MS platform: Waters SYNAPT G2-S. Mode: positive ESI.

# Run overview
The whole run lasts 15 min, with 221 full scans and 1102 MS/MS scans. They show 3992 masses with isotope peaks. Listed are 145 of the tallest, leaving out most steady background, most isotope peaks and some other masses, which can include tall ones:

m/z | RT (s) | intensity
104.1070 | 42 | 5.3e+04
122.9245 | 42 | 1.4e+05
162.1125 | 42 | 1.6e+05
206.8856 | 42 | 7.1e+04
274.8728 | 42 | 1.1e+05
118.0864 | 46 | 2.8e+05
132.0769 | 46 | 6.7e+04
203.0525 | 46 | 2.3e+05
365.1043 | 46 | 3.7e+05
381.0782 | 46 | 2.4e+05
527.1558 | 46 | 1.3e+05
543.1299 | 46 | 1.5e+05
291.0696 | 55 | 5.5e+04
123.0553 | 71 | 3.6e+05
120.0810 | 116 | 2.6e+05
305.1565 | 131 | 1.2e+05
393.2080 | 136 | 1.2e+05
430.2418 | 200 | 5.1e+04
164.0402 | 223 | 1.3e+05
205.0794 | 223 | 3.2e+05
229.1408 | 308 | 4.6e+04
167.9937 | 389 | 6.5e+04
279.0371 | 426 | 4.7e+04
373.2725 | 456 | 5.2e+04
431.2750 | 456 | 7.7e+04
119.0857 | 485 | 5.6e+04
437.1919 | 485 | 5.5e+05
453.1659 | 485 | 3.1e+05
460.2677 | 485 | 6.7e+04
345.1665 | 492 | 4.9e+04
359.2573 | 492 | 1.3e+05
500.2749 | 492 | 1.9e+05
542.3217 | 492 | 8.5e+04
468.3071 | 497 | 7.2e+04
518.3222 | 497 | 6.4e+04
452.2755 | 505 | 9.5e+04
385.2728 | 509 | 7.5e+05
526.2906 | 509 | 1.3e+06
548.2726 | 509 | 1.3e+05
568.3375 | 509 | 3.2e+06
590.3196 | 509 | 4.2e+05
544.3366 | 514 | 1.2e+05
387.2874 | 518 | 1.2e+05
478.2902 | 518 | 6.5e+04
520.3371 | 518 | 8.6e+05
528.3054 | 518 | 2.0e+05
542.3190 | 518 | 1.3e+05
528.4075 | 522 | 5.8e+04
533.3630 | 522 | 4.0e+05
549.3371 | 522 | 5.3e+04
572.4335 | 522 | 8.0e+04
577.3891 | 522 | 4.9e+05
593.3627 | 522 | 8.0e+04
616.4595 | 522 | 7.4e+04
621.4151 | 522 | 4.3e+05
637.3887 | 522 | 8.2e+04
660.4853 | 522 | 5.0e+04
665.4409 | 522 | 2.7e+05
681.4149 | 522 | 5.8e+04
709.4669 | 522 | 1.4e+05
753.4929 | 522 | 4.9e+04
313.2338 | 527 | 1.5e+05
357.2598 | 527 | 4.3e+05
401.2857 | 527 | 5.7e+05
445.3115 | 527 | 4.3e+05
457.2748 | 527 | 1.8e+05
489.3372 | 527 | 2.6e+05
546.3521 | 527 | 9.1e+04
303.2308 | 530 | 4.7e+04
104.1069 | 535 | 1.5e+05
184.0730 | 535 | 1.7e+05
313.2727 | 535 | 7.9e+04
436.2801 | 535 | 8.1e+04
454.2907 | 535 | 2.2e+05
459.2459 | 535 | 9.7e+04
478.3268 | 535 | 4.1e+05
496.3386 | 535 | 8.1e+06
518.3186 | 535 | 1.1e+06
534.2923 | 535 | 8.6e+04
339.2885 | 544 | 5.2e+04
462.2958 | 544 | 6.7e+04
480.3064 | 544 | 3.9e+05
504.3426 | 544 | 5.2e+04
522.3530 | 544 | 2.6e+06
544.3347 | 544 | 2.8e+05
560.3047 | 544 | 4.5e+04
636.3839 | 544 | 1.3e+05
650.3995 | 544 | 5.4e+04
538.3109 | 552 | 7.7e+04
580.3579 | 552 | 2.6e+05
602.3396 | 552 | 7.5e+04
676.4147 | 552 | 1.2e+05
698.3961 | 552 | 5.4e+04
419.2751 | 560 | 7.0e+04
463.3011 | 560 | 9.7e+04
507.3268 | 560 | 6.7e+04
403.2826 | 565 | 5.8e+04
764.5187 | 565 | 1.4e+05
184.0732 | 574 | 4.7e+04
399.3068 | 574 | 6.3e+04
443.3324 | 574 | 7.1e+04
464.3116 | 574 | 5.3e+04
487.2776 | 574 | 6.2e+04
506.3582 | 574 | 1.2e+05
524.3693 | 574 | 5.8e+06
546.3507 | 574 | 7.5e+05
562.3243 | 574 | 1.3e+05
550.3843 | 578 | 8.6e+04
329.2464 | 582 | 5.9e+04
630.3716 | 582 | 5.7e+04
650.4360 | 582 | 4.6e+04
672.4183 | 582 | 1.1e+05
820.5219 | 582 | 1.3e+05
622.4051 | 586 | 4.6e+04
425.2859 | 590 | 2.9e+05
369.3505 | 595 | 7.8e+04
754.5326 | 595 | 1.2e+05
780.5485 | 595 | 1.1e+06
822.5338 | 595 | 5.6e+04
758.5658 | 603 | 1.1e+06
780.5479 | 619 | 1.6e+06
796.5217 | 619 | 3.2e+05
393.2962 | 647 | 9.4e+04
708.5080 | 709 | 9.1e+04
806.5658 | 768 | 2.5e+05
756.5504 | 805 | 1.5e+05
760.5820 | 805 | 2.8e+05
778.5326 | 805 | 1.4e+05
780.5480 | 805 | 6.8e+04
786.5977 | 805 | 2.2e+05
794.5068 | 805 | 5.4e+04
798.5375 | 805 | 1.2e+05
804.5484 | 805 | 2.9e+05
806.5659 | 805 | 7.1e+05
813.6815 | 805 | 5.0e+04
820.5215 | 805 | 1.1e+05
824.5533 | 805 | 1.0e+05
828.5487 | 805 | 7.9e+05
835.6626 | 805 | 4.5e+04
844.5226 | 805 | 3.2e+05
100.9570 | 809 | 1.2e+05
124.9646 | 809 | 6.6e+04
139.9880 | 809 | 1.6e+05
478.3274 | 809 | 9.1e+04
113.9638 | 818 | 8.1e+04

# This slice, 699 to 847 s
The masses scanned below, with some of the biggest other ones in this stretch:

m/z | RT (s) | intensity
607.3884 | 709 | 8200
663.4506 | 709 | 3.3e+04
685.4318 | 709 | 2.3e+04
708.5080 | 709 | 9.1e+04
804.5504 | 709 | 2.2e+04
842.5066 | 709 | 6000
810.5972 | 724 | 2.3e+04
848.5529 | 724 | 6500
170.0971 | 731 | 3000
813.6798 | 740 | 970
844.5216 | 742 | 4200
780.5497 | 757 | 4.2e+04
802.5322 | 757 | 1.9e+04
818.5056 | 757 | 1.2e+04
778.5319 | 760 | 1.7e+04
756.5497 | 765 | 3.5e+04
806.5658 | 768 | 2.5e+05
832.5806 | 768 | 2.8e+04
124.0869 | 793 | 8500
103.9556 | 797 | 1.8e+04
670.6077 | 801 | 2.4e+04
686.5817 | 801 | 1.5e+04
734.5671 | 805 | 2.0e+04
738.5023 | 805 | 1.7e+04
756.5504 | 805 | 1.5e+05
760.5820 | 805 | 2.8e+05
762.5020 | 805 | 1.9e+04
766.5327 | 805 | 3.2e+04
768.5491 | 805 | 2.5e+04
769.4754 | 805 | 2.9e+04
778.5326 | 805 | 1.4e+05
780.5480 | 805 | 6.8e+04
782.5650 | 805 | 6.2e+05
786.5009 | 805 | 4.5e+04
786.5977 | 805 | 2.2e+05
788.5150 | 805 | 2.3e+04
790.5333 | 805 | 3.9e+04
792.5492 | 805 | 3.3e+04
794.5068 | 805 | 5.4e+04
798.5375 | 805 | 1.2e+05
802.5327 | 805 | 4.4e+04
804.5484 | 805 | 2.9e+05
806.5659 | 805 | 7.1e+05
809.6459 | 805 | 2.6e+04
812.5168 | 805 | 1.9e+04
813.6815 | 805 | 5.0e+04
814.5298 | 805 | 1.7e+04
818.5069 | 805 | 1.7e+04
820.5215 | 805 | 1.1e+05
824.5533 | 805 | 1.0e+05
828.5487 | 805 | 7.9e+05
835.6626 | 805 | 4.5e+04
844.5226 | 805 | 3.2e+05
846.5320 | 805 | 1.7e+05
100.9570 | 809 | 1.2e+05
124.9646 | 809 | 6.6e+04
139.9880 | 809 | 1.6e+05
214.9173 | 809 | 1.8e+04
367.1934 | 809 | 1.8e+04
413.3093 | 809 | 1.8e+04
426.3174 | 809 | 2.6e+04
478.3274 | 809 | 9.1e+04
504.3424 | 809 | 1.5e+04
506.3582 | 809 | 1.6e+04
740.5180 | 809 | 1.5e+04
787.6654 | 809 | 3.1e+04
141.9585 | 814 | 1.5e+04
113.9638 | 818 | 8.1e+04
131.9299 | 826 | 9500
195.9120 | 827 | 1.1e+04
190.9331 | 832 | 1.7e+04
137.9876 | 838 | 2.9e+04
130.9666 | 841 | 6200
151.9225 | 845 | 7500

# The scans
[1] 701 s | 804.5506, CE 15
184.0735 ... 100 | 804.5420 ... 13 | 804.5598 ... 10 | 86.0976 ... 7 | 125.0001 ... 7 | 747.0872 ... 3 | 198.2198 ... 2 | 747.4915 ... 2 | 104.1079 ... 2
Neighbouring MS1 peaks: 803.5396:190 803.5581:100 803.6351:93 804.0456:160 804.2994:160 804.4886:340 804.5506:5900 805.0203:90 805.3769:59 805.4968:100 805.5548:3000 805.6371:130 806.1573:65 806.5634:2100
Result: PC 38:7, C46H78NO8P, [M+H]+; phosphatidylcholine by its class-specific fragments. Only the total of carbons and double bonds is known.
Assigned peaks: m/z 125.0001 C2H6O4P+; m/z 184.0735 C5H15NO4P+; m/z 804.5598 C46H79NO8P+ precursor

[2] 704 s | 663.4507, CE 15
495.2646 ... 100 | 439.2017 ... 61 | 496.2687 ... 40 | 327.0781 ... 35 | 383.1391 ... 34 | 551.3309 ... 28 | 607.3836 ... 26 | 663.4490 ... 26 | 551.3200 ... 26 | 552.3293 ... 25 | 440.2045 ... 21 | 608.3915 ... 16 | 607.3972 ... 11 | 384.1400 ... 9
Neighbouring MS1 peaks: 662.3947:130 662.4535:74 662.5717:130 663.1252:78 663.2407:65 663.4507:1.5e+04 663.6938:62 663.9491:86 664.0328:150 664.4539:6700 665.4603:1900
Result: Composition C42H64O4P+; not identified further. This scan alone may not settle the call.
Assigned peaks: m/z 327.0781 C18H16O4P+; m/z 383.1391 C22H24O4P+; m/z 439.2017 C26H32O4P+; m/z 495.2646 C30H40O4P+; m/z 551.3309 C34H48O4P+; m/z 663.4490 C42H64O4P+ precursor

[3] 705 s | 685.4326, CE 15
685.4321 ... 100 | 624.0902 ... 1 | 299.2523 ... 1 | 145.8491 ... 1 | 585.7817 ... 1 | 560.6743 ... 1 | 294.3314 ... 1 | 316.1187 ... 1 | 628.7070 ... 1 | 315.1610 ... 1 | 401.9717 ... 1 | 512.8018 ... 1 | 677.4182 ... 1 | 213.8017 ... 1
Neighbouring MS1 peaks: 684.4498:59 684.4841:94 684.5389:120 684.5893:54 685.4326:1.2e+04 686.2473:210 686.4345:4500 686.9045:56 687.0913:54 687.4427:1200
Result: Composition C42H63NaO4P+; not identified further. Another ion of the same compound would help confirm this.

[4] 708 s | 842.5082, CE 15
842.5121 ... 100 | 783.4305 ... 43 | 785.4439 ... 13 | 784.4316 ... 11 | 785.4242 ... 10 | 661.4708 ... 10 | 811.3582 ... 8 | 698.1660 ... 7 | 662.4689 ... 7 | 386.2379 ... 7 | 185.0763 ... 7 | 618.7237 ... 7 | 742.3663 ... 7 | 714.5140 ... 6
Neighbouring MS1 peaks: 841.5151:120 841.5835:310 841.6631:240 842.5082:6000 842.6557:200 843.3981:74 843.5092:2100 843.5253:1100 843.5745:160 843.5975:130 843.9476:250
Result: Composition C46H78KNO8P+; not identified further. Another ion of the same compound would help confirm this.

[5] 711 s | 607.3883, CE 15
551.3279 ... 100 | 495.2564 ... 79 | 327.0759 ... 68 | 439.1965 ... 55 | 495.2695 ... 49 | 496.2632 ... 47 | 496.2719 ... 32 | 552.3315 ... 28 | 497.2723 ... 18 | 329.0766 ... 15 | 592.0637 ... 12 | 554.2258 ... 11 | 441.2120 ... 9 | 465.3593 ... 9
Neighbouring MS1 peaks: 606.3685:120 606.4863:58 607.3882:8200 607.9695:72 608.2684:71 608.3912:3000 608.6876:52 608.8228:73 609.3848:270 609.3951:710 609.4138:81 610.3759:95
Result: Ion formula probably C38H56O4P+. This spectrum alone may not be enough to confirm it.

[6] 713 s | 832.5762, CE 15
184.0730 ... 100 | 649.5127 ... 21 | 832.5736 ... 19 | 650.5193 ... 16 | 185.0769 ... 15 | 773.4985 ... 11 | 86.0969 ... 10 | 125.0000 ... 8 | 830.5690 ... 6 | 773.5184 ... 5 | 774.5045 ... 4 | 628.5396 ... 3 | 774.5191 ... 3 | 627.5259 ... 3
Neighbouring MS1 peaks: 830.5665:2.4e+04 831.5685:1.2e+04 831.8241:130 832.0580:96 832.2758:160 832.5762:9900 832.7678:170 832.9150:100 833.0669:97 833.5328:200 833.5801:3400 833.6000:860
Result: Ion formula probably C46H84NNaO8P+. Class: Glycerophospholipids.
Assigned peaks: m/z 86.0969 C5H12N+; m/z 832.5736 C46H84NNaO8P+ precursor

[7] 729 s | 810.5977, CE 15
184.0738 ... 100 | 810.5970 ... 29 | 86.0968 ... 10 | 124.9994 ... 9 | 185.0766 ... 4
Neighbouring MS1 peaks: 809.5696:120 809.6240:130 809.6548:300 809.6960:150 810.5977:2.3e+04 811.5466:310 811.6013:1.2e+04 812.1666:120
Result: Fragments are those of a phosphatidylcholine. Mass fits PC 38:4, C46H84NO8P, as [M+H]+.
Assigned peaks: m/z 86.0968 C5H12N+; m/z 124.9994 C2H6O4P+; m/z 184.0738 C5H15NO4P+; m/z 810.5970 C46H85NO8P+ precursor

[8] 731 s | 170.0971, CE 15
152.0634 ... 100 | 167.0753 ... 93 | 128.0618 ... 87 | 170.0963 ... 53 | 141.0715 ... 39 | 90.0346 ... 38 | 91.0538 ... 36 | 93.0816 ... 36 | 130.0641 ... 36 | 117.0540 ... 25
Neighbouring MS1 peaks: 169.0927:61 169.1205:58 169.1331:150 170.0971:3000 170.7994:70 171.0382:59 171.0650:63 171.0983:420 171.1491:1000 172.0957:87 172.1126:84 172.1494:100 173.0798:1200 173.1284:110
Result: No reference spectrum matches. Formula: undetermined.

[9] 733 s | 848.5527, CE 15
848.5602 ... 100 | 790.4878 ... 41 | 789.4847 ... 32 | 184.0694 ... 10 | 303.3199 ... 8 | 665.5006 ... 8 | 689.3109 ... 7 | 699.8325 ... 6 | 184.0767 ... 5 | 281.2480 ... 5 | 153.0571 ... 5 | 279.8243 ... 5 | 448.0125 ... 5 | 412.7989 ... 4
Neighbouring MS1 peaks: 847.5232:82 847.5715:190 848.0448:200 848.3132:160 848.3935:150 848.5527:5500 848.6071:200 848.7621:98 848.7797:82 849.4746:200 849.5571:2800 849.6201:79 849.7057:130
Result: Elutes with scan 7, and the two masses fit one molecule, C46H84NO8P, as [M+H]+ there and [M+K]+ here. Probably PC 38:4, C46H84NO8P, as [M+K]+. Another ion of the same compound would help confirm this.
Assigned peaks: m/z 153.0571 C11H7N+•; m/z 184.0767 C12H10NO+; m/z 281.2480 C18H33O2+; m/z 789.4847 C43H75KO8P+; m/z 790.4878 C43H76KO8P+•; m/z 848.5602 C46H84KNO8P+ precursor

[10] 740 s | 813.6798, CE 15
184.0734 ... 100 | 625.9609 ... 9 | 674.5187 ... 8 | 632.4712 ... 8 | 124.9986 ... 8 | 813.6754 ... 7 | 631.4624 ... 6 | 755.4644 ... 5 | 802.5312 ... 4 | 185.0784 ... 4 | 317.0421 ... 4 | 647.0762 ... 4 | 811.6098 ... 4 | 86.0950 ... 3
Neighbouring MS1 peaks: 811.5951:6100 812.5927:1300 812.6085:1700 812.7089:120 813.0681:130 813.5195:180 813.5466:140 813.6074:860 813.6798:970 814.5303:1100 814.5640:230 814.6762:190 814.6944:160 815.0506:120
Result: Probably SM 42:2;O2, C47H93N2O6P, as [M+H]+. The spectrum may be mixed.
Assigned peaks: m/z 124.9986 C4HN2O3+; m/z 184.0734 C5H15NO4P+

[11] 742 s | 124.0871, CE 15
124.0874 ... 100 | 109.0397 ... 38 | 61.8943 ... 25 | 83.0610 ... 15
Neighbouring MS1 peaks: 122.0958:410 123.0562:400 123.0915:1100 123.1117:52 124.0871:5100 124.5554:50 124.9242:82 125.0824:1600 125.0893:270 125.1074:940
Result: Composition C6H10N3+; not identified further. This scan alone may not settle the call.

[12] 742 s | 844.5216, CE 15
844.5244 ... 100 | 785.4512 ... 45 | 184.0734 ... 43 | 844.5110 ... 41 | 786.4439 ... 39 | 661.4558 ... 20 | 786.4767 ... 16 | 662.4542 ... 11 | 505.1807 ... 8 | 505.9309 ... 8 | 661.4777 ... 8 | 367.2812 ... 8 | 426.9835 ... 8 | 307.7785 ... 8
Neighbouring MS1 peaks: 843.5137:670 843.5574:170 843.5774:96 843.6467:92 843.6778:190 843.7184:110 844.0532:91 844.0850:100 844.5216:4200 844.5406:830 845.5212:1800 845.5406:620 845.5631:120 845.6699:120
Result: A weak lead: PC 38:6, C46H80NO8P, [M+K]+. Another ion of the same compound would help confirm this.
Assigned peaks: m/z 785.4512 C43H71KO8P+; m/z 786.4439 C42H70KNO8P+; m/z 844.5244 C46H80KNO8P+ precursor

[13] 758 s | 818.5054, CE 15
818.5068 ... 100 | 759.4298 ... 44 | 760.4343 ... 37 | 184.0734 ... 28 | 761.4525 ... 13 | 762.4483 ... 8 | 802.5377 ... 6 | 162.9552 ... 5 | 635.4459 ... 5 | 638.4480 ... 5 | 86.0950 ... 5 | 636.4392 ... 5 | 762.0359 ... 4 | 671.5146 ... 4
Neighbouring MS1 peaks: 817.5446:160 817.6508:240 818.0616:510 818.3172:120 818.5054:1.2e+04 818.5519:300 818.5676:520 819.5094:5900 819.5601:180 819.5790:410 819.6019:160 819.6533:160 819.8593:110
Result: Composition C44H78KNO8P+; not identified further. Class: Glycerophospholipids. Another ion of the same compound would help confirm this.
Assigned peaks: m/z 162.9552 C2H5KO4P+; m/z 671.5146 C42H72O4P+; m/z 760.4343 C40H68KNO8P+; m/z 761.4525 C41H71KO8P+; m/z 762.4483 C40H70KNO8P+; m/z 818.5068 C44H78KNO8P+ precursor

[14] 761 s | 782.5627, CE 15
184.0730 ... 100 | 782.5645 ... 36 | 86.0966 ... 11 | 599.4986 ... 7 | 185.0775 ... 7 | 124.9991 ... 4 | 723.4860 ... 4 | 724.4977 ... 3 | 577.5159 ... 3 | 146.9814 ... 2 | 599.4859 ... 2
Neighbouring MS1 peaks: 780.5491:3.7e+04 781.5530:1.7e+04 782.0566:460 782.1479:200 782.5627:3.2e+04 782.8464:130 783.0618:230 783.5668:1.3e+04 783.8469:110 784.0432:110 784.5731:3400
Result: Ion formula probably C42H82NNaO8P+.
Assigned peaks: m/z 86.0966 C5H12N+; m/z 782.5645 C42H82NNaO8P+ precursor

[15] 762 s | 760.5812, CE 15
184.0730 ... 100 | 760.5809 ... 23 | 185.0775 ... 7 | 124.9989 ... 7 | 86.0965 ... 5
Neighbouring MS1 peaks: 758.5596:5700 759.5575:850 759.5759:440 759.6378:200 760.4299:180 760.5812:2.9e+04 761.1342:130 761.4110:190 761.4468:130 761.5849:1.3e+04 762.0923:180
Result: Elutes with scan 14, and together they fit one molecule, C42H82NO8P, as [M+Na]+ there and [M+H]+ here. phosphatidylcholine; PC 34:1; C42H82NO8P; [M+H]+. Sum composition; the individual chains are not resolved.
Assigned peaks: m/z 86.0965 C5H12N+; m/z 184.0730 C5H15NO4P+; m/z 760.5809 C42H83NO8P+ precursor

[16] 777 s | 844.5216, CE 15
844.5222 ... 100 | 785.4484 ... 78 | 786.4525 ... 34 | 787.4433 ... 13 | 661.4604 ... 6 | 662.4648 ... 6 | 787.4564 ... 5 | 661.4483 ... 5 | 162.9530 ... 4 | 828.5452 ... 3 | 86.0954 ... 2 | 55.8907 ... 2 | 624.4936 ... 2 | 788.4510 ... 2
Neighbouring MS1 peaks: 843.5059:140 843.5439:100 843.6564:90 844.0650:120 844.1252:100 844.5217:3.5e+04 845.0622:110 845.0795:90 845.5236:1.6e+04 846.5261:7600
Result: Probably PC 38:6, C46H80NO8P, as [M+K]+. Another ion of the same compound would help confirm this.
Assigned peaks: m/z 785.4484 C43H71KO8P+; m/z 844.5222 C46H80KNO8P+ precursor

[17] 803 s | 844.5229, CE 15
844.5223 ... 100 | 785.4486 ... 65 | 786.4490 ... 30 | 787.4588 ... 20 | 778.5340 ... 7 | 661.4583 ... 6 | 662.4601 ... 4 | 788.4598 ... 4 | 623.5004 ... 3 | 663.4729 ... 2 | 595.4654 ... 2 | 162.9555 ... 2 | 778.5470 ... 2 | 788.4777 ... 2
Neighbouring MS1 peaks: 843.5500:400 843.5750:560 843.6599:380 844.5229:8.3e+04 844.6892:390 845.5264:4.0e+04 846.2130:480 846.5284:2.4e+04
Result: Probably PC 38:6, C46H80NO8P, as [M+K]+. Another ion of the same compound would help confirm this.
Assigned peaks: m/z 785.4486 C43H71KO8P+; m/z 787.4588 C42H71KNO8P+•; m/z 844.5223 C46H80KNO8P+ precursor

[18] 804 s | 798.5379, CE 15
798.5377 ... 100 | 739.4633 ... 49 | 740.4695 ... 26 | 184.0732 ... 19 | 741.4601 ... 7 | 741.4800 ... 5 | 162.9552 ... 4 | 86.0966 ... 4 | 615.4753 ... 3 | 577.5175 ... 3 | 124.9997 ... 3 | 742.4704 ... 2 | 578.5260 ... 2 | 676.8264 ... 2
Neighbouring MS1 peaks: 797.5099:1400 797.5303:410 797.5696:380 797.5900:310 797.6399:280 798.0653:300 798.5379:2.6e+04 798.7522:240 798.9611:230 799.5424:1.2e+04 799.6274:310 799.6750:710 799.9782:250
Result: This mass peaks at the same time as that of scan 15, and the two masses fit one molecule, C42H82NO8P, as [M+H]+ there and [M+K]+ here. So this ion is probably C42H82KNO8P+.

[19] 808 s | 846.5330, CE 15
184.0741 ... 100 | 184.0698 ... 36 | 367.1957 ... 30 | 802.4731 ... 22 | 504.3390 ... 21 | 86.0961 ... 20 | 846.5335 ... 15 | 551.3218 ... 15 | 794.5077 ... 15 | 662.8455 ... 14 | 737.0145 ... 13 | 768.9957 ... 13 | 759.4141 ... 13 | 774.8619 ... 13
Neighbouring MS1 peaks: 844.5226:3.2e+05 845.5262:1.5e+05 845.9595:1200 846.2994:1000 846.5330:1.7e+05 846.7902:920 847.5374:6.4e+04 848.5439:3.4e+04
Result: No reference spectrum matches. Formula: undetermined.

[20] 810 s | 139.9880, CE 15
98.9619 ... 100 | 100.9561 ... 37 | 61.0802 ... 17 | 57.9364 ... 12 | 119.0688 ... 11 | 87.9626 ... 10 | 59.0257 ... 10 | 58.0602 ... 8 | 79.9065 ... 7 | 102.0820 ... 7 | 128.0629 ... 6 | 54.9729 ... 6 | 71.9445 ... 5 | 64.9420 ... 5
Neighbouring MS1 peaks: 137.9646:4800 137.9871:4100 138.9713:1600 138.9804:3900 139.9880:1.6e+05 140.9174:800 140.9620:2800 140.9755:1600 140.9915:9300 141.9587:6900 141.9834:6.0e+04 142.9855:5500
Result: Reads as inorganic or metal-containing ion. This scan alone may not settle the call.

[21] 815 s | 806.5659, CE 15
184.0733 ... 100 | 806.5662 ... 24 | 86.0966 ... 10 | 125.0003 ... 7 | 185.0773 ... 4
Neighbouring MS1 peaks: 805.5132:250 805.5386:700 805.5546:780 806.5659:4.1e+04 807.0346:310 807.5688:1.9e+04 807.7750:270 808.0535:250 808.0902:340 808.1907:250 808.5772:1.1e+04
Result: This mass peaks at the same time as that of scan 16, and the two masses fit one molecule, C46H80NO8P, as [M+K]+ there and [M+H]+ here. Lipid PC 38:6 (C46H80NO8P, [M+H]+); chains and positions are not fixed.
Assigned peaks: m/z 86.0966 C5H12N+; m/z 125.0003 C2H6O4P+; m/z 184.0733 C5H15NO4P+; m/z 806.5662 C46H81NO8P+ precursor

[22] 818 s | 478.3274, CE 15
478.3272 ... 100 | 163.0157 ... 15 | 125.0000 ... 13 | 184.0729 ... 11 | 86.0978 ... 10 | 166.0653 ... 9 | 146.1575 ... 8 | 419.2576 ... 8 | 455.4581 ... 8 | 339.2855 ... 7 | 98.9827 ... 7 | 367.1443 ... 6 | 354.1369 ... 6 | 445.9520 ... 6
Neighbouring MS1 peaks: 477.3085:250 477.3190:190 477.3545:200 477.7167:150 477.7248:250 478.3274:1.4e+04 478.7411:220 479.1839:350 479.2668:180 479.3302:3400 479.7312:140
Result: Ion formula probably C24H49NO6P+.

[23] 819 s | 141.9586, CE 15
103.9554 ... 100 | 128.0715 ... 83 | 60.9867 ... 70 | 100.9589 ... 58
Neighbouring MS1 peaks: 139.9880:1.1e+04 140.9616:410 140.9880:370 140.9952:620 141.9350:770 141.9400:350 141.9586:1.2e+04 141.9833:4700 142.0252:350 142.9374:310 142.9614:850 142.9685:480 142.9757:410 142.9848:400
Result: Reads as inorganic or metal-containing ion. This scan alone may not settle the call.

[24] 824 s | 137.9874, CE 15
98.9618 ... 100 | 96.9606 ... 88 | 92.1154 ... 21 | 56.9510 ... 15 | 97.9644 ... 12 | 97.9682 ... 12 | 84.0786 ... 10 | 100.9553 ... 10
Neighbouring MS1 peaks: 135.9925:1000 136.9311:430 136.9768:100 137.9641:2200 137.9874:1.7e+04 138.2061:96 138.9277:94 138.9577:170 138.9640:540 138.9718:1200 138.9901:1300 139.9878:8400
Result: Reads as inorganic or metal-containing ion. This scan alone may not settle the call.

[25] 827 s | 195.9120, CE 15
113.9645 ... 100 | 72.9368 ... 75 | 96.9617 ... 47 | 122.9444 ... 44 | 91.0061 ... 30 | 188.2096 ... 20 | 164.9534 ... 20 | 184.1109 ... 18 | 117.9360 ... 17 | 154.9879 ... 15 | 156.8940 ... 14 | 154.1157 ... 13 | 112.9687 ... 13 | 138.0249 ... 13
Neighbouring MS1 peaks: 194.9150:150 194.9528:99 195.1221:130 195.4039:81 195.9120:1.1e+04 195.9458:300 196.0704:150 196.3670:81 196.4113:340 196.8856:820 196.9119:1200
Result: Reads as inorganic or metal-containing ion. This scan alone may not settle the call.

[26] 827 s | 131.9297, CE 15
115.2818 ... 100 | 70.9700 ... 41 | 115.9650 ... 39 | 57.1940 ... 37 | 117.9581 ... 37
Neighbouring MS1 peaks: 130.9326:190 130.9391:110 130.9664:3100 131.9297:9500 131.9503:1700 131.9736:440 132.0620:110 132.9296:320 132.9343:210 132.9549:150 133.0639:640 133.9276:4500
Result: Reads as inorganic or metal-containing ion. This scan alone may not settle the call.

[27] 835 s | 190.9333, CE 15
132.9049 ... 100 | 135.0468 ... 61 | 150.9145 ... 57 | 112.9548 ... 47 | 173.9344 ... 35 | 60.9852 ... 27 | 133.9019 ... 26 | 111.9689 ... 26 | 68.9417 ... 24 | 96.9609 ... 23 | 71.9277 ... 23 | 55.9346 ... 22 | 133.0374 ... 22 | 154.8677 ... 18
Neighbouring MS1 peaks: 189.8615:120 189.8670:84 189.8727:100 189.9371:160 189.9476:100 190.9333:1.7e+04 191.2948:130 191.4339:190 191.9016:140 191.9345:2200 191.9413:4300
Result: Reads as inorganic or metal-containing ion. This scan alone may not settle the call.

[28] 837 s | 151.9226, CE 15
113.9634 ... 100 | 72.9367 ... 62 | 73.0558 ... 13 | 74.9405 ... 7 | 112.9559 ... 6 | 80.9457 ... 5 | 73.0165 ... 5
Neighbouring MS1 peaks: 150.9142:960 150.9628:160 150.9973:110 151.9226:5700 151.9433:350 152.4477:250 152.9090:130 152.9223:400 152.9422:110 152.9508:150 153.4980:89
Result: Reads as inorganic or metal-containing ion.

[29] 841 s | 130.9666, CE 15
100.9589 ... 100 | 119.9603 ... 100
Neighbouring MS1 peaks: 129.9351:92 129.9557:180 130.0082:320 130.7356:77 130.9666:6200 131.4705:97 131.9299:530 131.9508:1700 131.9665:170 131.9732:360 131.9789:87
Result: Reads as inorganic or metal-containing ion. This scan alone may not settle the call.

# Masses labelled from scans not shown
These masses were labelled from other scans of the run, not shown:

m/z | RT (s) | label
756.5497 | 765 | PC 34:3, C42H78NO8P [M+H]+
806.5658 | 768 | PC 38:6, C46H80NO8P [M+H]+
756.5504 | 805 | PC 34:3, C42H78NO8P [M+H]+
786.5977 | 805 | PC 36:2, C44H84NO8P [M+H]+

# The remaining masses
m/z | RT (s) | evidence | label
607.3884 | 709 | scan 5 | tentatively C38H56O4P+
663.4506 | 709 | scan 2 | probably C42H64O4P+
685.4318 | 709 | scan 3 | probably C42H63NaO4P+
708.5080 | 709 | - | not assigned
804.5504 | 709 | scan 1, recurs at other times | PC 38:7, C46H78NO8P [M+H]+ (perhaps background, or a peak's tail)
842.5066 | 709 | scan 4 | probably C46H78KNO8P+
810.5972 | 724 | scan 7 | PC 38:4, C46H84NO8P [M+H]+
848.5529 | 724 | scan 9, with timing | probably [M+K]+ of the molecule that gives 810.5972 (PC 38:4)
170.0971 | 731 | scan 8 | not assigned
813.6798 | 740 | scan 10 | likely SM 42:2;O2, C47H93N2O6P [M+H]+ (the spectrum may be mixed)
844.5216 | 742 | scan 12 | tentatively PC 38:6, C46H80NO8P [M+K]+
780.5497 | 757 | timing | probably [M+H]+ of the molecule that gives 818.5056 (C44H78NO8P)
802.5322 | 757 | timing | probably [M+Na]+ of the molecule that gives 818.5056 (C44H78NO8P)
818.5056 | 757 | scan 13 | probably C44H78KNO8P+, which with 780.5497 and 802.5322 fits [M+K]+ of C44H78NO8P
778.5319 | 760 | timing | probably [M+Na]+ of the molecule that gives 756.5497 (PC 34:3)
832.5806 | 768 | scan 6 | tentatively C46H84NNaO8P+
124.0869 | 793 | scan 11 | probably C6H10N3+
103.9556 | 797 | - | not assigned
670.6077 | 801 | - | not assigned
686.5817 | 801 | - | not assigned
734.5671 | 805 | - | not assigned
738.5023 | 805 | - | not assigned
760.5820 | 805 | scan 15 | PC 34:1, C42H82NO8P [M+H]+
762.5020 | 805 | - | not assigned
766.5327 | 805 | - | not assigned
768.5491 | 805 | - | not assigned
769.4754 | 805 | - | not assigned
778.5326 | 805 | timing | probably [M+Na]+ of the molecule that gives 756.5504 (PC 34:3)
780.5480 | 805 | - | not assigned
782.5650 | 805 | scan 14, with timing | probably [M+Na]+ of the molecule that gives 760.5820 (PC 34:1)
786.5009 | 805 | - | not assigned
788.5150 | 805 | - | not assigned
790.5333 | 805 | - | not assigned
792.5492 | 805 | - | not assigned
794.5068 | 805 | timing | probably [M+K]+ of the molecule that gives 756.5504 (PC 34:3)
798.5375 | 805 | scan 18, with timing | probably [M+K]+ of the molecule that gives 760.5820 (PC 34:1)
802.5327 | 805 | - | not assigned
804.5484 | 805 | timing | probably [M+2Na-H]+ of the molecule that gives 760.5820 (PC 34:1)
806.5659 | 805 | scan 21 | PC 38:6, C46H80NO8P [M+H]+
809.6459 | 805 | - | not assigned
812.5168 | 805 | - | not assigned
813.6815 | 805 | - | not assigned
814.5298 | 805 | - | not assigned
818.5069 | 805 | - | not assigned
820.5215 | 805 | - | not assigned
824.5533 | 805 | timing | probably [M+K]+ of the molecule that gives 786.5977 (PC 36:2)
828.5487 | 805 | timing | probably [M+Na]+ of the molecule that gives 806.5659 (PC 38:6)
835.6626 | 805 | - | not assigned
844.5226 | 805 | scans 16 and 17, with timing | probably [M+K]+ of the molecule that gives 806.5659 (PC 38:6)
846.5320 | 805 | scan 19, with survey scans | probably an isotope peak of 844.5226
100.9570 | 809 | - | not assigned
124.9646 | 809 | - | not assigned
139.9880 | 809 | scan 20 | probably an inorganic or metal-containing ion
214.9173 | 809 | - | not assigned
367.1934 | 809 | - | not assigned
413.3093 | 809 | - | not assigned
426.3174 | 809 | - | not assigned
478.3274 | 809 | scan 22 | tentatively C24H49NO6P+
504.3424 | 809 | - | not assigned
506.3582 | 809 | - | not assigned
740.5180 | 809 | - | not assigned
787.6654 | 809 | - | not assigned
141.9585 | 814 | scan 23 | probably an inorganic or metal-containing ion
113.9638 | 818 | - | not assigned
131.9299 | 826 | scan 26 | probably an inorganic or metal-containing ion
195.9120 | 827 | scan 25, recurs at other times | probably an inorganic or metal-containing ion (perhaps background, or a peak's tail)
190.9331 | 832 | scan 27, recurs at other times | probably an inorganic or metal-containing ion (perhaps background, or a peak's tail)
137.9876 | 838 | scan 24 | probably an inorganic or metal-containing ion
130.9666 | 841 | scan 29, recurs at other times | probably an inorganic or metal-containing ion (perhaps background, or a peak's tail)
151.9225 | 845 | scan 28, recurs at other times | probably an inorganic or metal-containing ion (perhaps background, or a peak's tail)

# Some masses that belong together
- At 724 s, 2 masses probably come from one molecule, PC 38:4 (C46H84NO8P): 810.5972 [M+H]+ and 848.5529 [M+K]+.
- At 757 s, 3 masses probably come from one molecule, C44H78NO8P: 818.5056 [M+K]+, 780.5497 [M+H]+ and 802.5322 [M+Na]+.
- At 765 s, 2 masses probably come from one molecule, PC 34:3 (C42H78NO8P): 756.5497 [M+H]+ and 778.5319 [M+Na]+.
- At 805 s, 3 masses probably come from one molecule, PC 38:6 (C46H80NO8P): 806.5659 [M+H]+, 828.5487 [M+Na]+ and 844.5226 [M+K]+.
- At 805 s, 4 masses probably come from one molecule, PC 34:1 (C42H82NO8P): 760.5820 [M+H]+, 782.5650 [M+Na]+, 798.5375 [M+K]+ and 804.5484 [M+2Na-H]+.
- At 805 s, 2 masses probably come from one molecule, PC 36:2 (C44H84NO8P): 786.5977 [M+H]+ and 824.5533 [M+K]+.
- At 805 s, 3 masses probably come from one molecule, PC 34:3 (C42H78NO8P): 756.5504 [M+H]+, 778.5326 [M+Na]+ and 794.5068 [M+K]+.